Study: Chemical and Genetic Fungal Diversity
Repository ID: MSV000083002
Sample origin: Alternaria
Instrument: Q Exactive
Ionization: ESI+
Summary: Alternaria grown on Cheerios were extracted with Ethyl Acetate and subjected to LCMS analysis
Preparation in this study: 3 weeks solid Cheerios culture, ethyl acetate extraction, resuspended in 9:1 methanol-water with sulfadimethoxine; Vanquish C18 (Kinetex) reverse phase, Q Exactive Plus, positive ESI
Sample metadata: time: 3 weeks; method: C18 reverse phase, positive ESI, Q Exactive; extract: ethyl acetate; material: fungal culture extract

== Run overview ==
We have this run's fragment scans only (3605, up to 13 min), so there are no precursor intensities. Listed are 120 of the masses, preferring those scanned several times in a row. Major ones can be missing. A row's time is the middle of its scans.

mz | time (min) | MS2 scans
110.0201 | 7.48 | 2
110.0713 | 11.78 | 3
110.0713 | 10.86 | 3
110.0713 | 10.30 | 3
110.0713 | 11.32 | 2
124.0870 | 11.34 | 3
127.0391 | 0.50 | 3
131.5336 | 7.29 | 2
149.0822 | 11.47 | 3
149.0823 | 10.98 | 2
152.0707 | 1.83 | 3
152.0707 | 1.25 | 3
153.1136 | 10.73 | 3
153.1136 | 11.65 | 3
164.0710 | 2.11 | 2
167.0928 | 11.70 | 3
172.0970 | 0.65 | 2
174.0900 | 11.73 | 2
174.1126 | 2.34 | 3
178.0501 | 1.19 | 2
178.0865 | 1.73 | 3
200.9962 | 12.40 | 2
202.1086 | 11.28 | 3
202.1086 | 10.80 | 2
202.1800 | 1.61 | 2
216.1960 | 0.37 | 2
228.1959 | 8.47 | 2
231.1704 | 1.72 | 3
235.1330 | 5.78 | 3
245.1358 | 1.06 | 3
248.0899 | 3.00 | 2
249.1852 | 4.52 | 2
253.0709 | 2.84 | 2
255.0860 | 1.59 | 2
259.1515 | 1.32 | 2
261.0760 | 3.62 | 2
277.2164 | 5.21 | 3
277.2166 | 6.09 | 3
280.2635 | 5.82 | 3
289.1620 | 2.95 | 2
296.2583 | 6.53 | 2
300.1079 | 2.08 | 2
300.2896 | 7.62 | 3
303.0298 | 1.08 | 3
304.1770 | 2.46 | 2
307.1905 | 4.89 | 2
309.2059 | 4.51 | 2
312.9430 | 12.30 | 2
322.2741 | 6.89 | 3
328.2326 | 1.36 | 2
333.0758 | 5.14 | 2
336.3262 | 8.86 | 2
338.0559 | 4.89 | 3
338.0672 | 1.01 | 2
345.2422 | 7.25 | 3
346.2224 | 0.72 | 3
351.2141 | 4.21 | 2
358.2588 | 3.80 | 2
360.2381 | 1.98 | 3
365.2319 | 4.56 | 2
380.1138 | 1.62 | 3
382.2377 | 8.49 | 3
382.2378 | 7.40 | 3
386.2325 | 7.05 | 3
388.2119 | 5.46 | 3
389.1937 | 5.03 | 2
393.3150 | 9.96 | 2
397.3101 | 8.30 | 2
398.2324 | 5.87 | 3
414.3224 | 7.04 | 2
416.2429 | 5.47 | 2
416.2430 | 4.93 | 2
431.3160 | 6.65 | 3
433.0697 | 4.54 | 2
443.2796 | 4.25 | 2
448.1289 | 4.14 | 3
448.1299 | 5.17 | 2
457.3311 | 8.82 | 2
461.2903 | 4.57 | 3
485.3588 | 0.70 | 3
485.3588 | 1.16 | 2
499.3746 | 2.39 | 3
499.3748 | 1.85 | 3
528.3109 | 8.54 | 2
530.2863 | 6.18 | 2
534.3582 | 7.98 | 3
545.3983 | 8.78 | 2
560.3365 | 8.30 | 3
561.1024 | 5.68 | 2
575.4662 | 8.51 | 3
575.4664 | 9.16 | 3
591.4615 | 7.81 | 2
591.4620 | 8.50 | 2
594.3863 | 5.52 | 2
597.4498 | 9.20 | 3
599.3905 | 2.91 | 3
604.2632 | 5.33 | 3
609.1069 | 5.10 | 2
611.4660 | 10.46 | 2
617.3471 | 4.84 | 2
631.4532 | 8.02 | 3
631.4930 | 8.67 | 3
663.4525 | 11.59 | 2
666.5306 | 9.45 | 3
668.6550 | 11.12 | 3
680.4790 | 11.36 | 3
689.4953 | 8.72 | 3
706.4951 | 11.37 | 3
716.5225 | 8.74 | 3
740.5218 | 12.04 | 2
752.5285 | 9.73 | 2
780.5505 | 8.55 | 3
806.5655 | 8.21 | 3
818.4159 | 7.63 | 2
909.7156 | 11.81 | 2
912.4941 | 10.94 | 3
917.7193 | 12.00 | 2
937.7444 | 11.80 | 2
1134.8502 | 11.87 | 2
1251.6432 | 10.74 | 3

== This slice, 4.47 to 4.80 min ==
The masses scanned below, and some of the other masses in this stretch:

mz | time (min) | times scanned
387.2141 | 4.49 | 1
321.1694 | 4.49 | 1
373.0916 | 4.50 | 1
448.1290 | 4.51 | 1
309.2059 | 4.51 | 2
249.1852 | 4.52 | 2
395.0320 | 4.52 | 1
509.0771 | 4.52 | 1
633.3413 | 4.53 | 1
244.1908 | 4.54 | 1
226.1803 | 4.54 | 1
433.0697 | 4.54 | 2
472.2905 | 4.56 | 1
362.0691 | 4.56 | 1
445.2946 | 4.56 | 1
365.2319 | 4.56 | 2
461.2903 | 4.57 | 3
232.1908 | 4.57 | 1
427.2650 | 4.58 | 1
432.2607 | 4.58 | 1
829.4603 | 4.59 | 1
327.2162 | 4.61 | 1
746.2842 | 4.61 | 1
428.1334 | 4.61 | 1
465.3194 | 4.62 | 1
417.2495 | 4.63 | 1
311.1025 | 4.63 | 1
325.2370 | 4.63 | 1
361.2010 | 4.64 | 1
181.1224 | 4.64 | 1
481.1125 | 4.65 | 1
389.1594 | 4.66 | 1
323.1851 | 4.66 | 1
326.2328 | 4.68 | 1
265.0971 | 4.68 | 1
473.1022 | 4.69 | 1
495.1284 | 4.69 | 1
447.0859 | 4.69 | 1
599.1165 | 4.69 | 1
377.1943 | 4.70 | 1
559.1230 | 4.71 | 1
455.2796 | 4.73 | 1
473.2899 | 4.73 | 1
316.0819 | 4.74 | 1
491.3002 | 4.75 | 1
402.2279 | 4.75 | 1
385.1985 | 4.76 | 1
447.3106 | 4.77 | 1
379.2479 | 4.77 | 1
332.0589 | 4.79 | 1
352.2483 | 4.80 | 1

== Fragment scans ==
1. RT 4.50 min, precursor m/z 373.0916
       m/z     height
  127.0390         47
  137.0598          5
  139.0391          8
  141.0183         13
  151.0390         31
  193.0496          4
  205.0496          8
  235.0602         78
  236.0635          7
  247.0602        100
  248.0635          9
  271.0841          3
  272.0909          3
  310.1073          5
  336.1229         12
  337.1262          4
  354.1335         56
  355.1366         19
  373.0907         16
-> Likely formula C19H16O8 ([M+H]+, ion C19H17O8+).
Peak formulas, by exact mass:
- 373.0907 = precursor
- 247.0602 = C13H11O5+
- 235.0602 = C12H11O5+
- 205.0496 = C11H9O4+
- 151.0390 = C8H7O3+
- 141.0183 = C6H5O4+
- 139.0391 = C7H7O3+
- 137.0598 = C8H9O2+
- 127.0390 = C6H7O3+

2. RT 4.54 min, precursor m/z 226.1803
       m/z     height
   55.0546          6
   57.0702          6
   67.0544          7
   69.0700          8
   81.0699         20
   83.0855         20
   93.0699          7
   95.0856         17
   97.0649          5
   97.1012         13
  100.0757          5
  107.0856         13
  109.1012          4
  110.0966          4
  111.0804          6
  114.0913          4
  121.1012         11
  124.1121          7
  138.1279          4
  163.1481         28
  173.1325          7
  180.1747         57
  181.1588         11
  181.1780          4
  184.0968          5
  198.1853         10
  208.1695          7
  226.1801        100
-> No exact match. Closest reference: FA 13:1;O2 ([M+H-H2O]+ 227.1642), shifted by -0.9840 (+HN -O). Ion formula C13H24NO2+. The link is tentative.
Peak formulas, by exact mass:
- 226.1801 = precursor
- 181.1588 = C12H21O+ (loss of CH3NO)
- 180.1747 = C12H22N+ (loss of CH2O2)
- 163.1481 = C12H19+ (loss of CH5NO2)
- 138.1279 = C9H16N+ (loss of C4H8O2)
- 124.1121 = C8H14N+
- 114.0913 = C6H12NO+
- 111.0804 = C7H11O+
- 110.0966 = C7H12N+
- 109.1012 = C8H13+
- 107.0856 = C8H11+
- 100.0757 = C5H10NO+
- 97.1012 = C7H13+
- 97.0649 = C6H9O+
- 95.0856 = C7H11+
- 93.0699 = C7H9+
- 83.0855 = C6H11+
- 81.0699 = C6H9+
- 69.0700 = C5H9+
- 67.0544 = C5H7+
- 57.0702 = C4H9+
- 55.0546 = C4H7+

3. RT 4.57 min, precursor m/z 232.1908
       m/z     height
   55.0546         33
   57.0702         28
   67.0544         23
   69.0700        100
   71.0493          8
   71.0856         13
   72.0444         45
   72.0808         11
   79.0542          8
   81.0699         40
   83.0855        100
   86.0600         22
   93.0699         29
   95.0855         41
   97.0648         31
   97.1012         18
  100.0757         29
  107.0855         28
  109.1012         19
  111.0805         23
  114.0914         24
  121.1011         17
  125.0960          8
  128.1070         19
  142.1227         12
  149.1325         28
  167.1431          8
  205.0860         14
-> Composition C12H26NO3+; not identified further.
Peak formulas, by exact mass:
- 167.1431 = C11H19O+
- 149.1325 = C11H17+
- 142.1227 = C8H16NO+ (loss of C4H10O2)
- 128.1070 = C7H14NO+
- 125.0960 = C8H13O+
- 114.0914 = C6H12NO+
- 111.0805 = C7H11O+
- 109.1012 = C8H13+
- 107.0855 = C8H11+
- 100.0757 = C5H10NO+
- 97.1012 = C7H13+
- 97.0648 = C6H9O+
- 95.0855 = C7H11+
- 93.0699 = C7H9+
- 86.0600 = C4H8NO+
- 83.0855 = C6H11+
- 81.0699 = C6H9+
- 79.0542 = C6H7+
- 72.0808 = C4H10N+
- 72.0444 = C3H6NO+
- 71.0856 = C5H11+
- 71.0493 = C4H7O+
- 69.0700 = C5H9+
- 67.0544 = C5H7+
- 57.0702 = C4H9+
- 55.0546 = C4H7+

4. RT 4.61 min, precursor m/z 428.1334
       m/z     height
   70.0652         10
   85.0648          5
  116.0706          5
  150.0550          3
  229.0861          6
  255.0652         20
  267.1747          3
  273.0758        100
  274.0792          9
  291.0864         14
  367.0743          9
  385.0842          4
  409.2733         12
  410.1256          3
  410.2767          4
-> Composition C22H22NO8+; not identified further.
Peak formulas, by exact mass:
- 291.0864 = C15H15O6+
- 273.0758 = C15H13O5+
- 255.0652 = C15H11O4+
- 229.0861 = C14H13O3+
- 116.0706 = C5H10NO2+
- 85.0648 = C5H9O+
- 70.0652 = C4H8N+

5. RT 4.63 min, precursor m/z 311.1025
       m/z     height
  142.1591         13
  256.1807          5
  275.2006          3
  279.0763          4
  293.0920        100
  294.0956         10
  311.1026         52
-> Likely formula C17H14N2O4 ([M+H]+, ion C17H15N2O4+).
Peak formulas, by exact mass:
- 311.1026 = precursor
- 293.0920 = C17H13N2O3+ (loss of H2O)
Chance of each structure for C17H14N2O4 [M+H]+:
- COc1cc(C=Cc2nc3c(C(=O)O)cccc3[nH]2)ccc1O, p=0.41
- other, p=0.59

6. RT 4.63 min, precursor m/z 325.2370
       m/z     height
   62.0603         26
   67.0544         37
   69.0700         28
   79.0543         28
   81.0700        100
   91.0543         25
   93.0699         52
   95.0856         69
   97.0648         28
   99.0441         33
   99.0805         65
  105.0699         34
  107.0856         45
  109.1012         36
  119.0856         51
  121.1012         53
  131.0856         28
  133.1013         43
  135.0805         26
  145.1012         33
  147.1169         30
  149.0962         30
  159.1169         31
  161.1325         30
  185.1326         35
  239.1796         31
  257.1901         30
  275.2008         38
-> Likely formula C19H32O4 ([M+H]+, ion C19H33O4+).
Peak formulas, by exact mass:
- 275.2008 = C18H27O2+
- 257.1901 = C18H25O+
- 239.1796 = C18H23+
- 161.1325 = C12H17+
- 159.1169 = C12H15+
- 149.0962 = C10H13O+
- 147.1169 = C11H15+
- 145.1012 = C11H13+
- 135.0805 = C9H11O+
- 133.1013 = C10H13+
- 131.0856 = C10H11+
- 119.0856 = C9H11+
- 109.1012 = C8H13+
- 107.0856 = C8H11+
- 105.0699 = C8H9+
- 99.0805 = C6H11O+
- 99.0441 = C5H7O2+
- 97.0648 = C6H9O+
- 95.0856 = C7H11+
- 93.0699 = C7H9+
- 91.0543 = C7H7+
- 81.0700 = C6H9+
- 79.0543 = C6H7+
- 69.0700 = C5H9+
- 67.0544 = C5H7+

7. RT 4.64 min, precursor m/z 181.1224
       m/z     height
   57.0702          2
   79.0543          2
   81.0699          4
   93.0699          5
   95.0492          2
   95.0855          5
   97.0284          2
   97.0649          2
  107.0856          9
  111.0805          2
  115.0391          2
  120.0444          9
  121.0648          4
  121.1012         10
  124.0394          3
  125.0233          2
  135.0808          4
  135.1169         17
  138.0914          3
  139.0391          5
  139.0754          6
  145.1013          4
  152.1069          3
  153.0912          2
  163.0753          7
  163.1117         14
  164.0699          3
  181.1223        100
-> [M+H]+ of C11H16O2, probably Dihydroactinidiolide, CC1(C)CCCC2(C)OC(=O)C=C12. Class: Benzofurans.
Peak formulas, by exact mass:
- 181.1223 = precursor
- 163.1117 = C11H15O+ (loss of H2O)
- 153.0912 = C9H13O2+ (loss of C2H4)
- 145.1013 = C11H13+ (loss of 2 H2O)
- 139.0754 = C8H11O2+ (loss of C3H6)
- 135.1169 = C10H15+ (loss of CH2O2)
- 135.0808 = C9H11O+ (loss of C2H6O)
- 121.0648 = C8H9O+ (loss of C3H8O)
- 111.0805 = C7H11O+ (loss of C4H6O)
- 107.0856 = C8H11+ (loss of C3H6O2)
- 97.0649 = C6H9O+ (loss of C5H8O)
- 97.0284 = C5H5O2+ (loss of C6H12)
- 95.0855 = C7H11+ (loss of C4H6O2)
- 95.0492 = C6H7O+ (loss of C5H10O)
- 93.0699 = C7H9+ (loss of C4H8O2)
- 81.0699 = C6H9+
- 79.0543 = C6H7+
- 57.0702 = C4H9+
Chance of each structure for C11H16O2 [M+H]+:
- Dihydroactinidiolide, CC1(C)CCCC2(C)OC(=O)C=C12, p=0.78
- other, p=0.22

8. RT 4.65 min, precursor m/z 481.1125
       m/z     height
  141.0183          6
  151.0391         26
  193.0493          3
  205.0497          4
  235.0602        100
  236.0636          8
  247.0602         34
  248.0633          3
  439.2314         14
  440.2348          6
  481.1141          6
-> Likely formula C25H20O10 ([M+H]+, ion C25H21O10+).
Peak formulas, by exact mass:
- 481.1141 = precursor
- 247.0602 = C13H11O5+
- 235.0602 = C12H11O5+
- 151.0391 = C8H7O3+
- 141.0183 = C6H5O4+

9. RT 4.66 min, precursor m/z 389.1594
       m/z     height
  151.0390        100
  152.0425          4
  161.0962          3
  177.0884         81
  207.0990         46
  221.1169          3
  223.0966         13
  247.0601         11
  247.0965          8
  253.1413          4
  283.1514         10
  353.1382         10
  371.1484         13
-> Likely formula C21H24O7 ([M+H]+, ion C21H25O7+).
Peak formulas, by exact mass:
- 371.1484 = C21H23O6+ (loss of H2O)
- 353.1382 = C21H21O5+ (loss of 2 H2O)
- 247.0965 = C14H15O4+
- 247.0601 = C13H11O5+
- 223.0966 = C12H15O4+
- 151.0390 = C8H7O3+
Chance of each structure for C21H24O7 [M+H]+:
- CC(C)=CCc1c(OC(=O)c2c(C)cc(O)cc2O)cc(CO)c(CO)c1O, p=0.10
- other, p=0.90

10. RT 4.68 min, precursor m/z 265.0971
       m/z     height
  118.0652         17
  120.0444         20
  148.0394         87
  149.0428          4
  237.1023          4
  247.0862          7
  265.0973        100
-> Likely formula C16H12N2O2 ([M+H]+, ion C16H13N2O2+).
Peak formulas, by exact mass:
- 265.0973 = precursor
- 247.0862 = C16H11N2O+ (loss of H2O)
- 237.1023 = C15H13N2O+ (loss of CO)
- 148.0394 = C8H6NO2+
- 120.0444 = C7H6NO+
- 118.0652 = C8H8N+
Chance of each structure for C16H12N2O2 [M+H]+:
- O=C1Nc2ccccc2C(=O)N2c3ccccc3CC12, p=0.45
- 2-hydroxy-2-(1H-indol-3-yl)-1H-indol-3-one, O=C1c2ccccc2NC1(O)c1c[nH]c2ccccc12, p=0.04
- other, p=0.51

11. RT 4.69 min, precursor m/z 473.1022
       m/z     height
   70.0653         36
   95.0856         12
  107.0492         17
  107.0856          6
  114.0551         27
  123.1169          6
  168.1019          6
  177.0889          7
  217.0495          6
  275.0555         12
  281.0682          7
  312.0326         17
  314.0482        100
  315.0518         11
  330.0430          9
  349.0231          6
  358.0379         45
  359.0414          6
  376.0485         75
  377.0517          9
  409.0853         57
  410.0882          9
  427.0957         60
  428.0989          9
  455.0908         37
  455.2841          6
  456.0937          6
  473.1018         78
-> Likely formula C22H20N2O8S ([M+H]+, ion C22H21N2O8S+).
Peak formulas, by exact mass:
- 473.1018 = precursor
- 455.0908 = C22H19N2O7S+ (loss of H2O)
- 427.0957 = C21H19N2O6S+ (loss of CH2O2)
- 409.0853 = C21H17N2O5S+ (loss of CH2O2 + H2O)
- 376.0485 = C17H14NO7S+ (loss of C5H7NO)
- 358.0379 = C17H12NO6S+
- 330.0430 = C16H12NO5S+
- 314.0482 = C16H12NO4S+
- 312.0326 = C16H10NO4S+
- 275.0555 = C14H11O6+
- 168.1019 = C9H14NO2+
- 114.0551 = C5H8NO2+
- 107.0856 = C8H11+
- 107.0492 = C7H7O+
- 95.0856 = C7H11+
- 70.0653 = C4H8N+

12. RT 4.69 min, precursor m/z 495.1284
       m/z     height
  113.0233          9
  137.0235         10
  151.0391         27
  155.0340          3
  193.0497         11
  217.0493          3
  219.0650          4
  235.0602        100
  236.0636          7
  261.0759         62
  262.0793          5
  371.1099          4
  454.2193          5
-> Likely formula C26H22O10 ([M+H]+, ion C26H23O10+).
Peak formulas, by exact mass:
- 261.0759 = C14H13O5+
- 235.0602 = C12H11O5+
- 193.0497 = C10H9O4+
- 151.0391 = C8H7O3+
- 137.0235 = C7H5O3+
- 113.0233 = C5H5O3+

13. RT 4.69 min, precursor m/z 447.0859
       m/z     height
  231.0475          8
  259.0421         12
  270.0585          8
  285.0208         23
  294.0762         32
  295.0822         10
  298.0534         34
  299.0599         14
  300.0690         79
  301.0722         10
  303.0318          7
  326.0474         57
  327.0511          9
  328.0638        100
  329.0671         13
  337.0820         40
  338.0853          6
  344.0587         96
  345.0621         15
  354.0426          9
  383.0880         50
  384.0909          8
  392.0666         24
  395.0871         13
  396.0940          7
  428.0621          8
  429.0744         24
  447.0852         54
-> Likely formula C20H18N2O8S ([M+H]+, ion C20H19N2O8S+).
Peak formulas, by exact mass:
- 447.0852 = precursor
- 429.0744 = C20H17N2O7S+ (loss of H2O)
- 395.0871 = C20H15N2O7+
- 392.0666 = C17H16N2O7S+•
- 383.0880 = C19H15N2O7+ (loss of CH4OS)
- 354.0426 = C18H12NO5S+ (loss of C2H7NO3)
- 344.0587 = C17H14NO5S+
- 337.0820 = C18H13N2O5+
- 328.0638 = C17H14NO4S+
- 326.0474 = C17H12NO4S+
- 303.0318 = C15H11O5S+
- 300.0690 = C16H14NO3S+
- 298.0534 = C16H12NO3S+
- 294.0762 = C17H12NO4+
- 285.0208 = C15H9O4S+
- 270.0585 = C15H12NO2S+
- 259.0421 = C14H11O3S+
- 231.0475 = C13H11O2S+

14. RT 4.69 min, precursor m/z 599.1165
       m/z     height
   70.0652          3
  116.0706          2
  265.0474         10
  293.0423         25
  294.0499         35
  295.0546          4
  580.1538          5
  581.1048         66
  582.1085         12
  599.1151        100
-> Likely formula C30H24O12 ([M+Na]+, ion C30H24NaO12+).
Peak formulas, by exact mass:
- 599.1151 = precursor
- 581.1048 = C30H22NaO11+ (loss of H2O)
- 294.0499 = C15H11NaO5+•
- 293.0423 = C15H10NaO5+
- 265.0474 = C14H10NaO4+

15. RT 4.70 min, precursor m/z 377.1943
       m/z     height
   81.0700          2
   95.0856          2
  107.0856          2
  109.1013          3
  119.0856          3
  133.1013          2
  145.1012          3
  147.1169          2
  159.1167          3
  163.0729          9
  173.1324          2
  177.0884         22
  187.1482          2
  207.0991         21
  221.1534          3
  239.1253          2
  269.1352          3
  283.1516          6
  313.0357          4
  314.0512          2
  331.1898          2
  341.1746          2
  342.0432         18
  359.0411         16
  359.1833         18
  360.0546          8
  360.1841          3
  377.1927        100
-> Precursor loses H2O to 359.1833. By mass alone: 173.1324 C13H17+, 159.1167 C12H15+, 147.1169 C11H15+, 145.1012 C11H13+, 133.1013 C10H13+, 119.0856 C9H11+, 109.1013 C8H13+, 107.0856 C8H11+, 95.0856 C7H11+, 81.0700 C6H9+. Ranked ion formulas (unconfirmed): C19H30NaO6+ 0.18. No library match.

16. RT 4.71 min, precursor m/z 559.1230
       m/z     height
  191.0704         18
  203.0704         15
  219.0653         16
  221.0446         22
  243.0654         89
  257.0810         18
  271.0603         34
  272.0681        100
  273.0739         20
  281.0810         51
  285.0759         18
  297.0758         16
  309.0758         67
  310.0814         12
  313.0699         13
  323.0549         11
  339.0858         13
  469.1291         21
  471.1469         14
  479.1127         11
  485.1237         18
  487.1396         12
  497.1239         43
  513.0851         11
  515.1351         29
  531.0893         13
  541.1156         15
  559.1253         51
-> Ion formula probably C30H23O11+.
Peak formulas, by exact mass:
- 559.1253 = precursor
- 515.1351 = C29H23O9+ (loss of CO2)
- 497.1239 = C29H21O8+ (loss of CH2O3)
- 487.1396 = C28H23O8+ (loss of C2O3)
- 485.1237 = C28H21O8+ (loss of C2H2O3)
- 479.1127 = C29H19O7+ (loss of CH4O4)
- 469.1291 = C28H21O7+ (loss of C2H2O4)
- 339.0858 = C19H15O6+
- 323.0549 = C18H11O6+
- 313.0699 = C17H13O6+
- 309.0758 = C18H13O5+
- 297.0758 = C17H13O5+
- 285.0759 = C16H13O5+
- 281.0810 = C17H13O4+
- 272.0681 = C15H12O5+•
- 271.0603 = C15H11O5+
- 257.0810 = C15H13O4+
- 243.0654 = C14H11O4+
- 221.0446 = C11H9O5+
- 219.0653 = C12H11O4+
- 203.0704 = C12H11O3+
- 191.0704 = C11H11O3+

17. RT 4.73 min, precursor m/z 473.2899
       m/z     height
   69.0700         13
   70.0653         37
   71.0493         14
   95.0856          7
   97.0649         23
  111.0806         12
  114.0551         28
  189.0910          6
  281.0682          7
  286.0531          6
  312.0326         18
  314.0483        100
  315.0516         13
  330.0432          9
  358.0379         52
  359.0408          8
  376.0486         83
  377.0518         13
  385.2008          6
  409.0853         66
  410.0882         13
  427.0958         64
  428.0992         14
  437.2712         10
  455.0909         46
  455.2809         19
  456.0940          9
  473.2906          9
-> By mass alone: 114.0551 C5H8NO2+, 111.0806 C7H11O+, 97.0649 C6H9O+, 95.0856 C7H11+, 71.0493 C4H7O+, 70.0653 C4H8N+, 69.0700 C5H9+. Often a marker: 70.0653 (proline immonium); isomers are possible. Formula: undetermined. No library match.

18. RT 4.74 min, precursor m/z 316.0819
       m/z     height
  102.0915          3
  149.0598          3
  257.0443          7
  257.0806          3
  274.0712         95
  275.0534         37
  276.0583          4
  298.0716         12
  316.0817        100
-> Ion formula probably C16H14NO6+.
Peak formulas, by exact mass:
- 316.0817 = precursor
- 298.0716 = C16H12NO5+ (loss of H2O)
- 274.0712 = C14H12NO5+ (loss of C2H2O)
- 257.0443 = C14H9O5+ (loss of C2H5NO)

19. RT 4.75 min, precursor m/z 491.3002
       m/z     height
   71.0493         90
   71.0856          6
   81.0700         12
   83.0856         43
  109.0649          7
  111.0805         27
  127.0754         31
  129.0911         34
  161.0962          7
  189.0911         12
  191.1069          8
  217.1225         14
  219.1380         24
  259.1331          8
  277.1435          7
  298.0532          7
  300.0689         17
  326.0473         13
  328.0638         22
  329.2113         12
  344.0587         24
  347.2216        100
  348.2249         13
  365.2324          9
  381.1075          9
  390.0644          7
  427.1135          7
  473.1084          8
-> Ion formula probably C28H43O7+.
Peak formulas, by exact mass:
- 365.2324 = C21H33O5+
- 347.2216 = C21H31O4+
- 329.2113 = C21H29O3+
- 277.1435 = C16H21O4+
- 259.1331 = C16H19O3+
- 219.1380 = C14H19O2+
- 217.1225 = C14H17O2+
- 191.1069 = C12H15O2+
- 189.0911 = C12H13O2+
- 161.0962 = C11H13O+
- 129.0911 = C7H13O2+
- 127.0754 = C7H11O2+
- 111.0805 = C7H11O+
- 109.0649 = C7H9O+
- 83.0856 = C6H11+
- 81.0700 = C6H9+
- 71.0856 = C5H11+
- 71.0493 = C4H7O+

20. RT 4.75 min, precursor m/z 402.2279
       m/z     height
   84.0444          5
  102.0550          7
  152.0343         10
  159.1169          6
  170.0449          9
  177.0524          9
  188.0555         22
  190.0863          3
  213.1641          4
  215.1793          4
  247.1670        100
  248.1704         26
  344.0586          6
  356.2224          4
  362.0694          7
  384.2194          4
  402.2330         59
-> Likely formula C23H31NO5 ([M+H]+, ion C23H32NO5+).

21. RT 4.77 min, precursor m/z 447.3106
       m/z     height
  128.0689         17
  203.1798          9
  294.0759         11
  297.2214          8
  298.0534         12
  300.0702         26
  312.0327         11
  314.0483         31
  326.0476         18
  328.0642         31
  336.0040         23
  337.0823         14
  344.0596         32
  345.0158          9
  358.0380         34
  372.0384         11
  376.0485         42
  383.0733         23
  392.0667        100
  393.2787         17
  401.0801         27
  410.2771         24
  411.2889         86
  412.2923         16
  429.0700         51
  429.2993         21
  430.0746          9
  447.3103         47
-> Composition C27H43O5+; not identified further. This scan alone may not settle the call. Some main peaks are unassigned, so the spectrum may be mixed.

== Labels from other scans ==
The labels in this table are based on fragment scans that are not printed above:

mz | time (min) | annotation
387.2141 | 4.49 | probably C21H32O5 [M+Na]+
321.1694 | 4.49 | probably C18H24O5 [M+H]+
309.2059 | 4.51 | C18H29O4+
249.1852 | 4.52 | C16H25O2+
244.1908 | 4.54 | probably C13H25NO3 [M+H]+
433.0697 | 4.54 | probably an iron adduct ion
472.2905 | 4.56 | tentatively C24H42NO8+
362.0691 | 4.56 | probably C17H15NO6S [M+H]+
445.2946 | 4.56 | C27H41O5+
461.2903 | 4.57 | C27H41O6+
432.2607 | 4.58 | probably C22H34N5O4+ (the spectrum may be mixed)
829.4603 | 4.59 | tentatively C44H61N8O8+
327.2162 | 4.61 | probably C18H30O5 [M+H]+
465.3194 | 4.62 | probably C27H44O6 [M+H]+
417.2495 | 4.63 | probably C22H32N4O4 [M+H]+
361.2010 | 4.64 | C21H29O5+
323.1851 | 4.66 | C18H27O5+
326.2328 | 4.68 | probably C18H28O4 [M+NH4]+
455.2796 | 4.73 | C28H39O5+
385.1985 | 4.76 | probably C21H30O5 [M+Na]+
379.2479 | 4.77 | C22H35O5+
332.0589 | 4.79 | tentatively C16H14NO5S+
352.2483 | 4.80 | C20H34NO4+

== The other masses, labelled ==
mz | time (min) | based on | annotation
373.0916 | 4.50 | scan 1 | probably C19H16O8 [M+H]+
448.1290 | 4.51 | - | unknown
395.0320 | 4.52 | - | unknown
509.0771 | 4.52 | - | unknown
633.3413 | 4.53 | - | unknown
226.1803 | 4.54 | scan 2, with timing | probably [M+H-H2O]+ of the molecule that gives 244.1908 (C13H25NO3)
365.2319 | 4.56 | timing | probably [M+H]+ of the molecule that gives 387.2141 (C21H32O5)
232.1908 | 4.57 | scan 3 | C12H26NO3+
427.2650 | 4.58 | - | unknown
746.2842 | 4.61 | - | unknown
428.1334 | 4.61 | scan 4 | C22H22NO8+
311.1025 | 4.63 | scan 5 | probably C17H14N2O4 [M+H]+
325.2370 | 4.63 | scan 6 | probably C19H32O4 [M+H]+
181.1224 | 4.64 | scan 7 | likely Dihydroactinidiolide, C11H16O2 [M+H]+
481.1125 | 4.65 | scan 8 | probably C25H20O10 [M+H]+
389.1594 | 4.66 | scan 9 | probably C21H24O7 [M+H]+
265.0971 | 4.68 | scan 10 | probably C16H12N2O2 [M+H]+
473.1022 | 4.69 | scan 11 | probably C22H20N2O8S [M+H]+
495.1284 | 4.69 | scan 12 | probably C26H22O10 [M+H]+
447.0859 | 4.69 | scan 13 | probably C20H18N2O8S [M+H]+
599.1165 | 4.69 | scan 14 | probably C30H24O12 [M+Na]+
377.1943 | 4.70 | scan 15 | unknown
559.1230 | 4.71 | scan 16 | tentatively C30H23O11+
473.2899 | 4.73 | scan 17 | unknown
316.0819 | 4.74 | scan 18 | tentatively C16H14NO6+
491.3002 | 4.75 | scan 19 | tentatively C28H43O7+
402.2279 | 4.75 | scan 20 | probably C23H31NO5 [M+H]+
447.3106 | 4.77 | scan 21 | probably C27H43O5+ (the spectrum may be mixed)

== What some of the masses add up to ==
- At 4.49 min, 2 masses probably come from one molecule, C21H32O5: 387.2141 [M+Na]+ and 365.2319 [M+H]+.
- At 4.54 min, 2 masses probably come from one molecule, C13H25NO3: 244.1908 [M+H]+ and 226.1803 [M+H-H2O]+.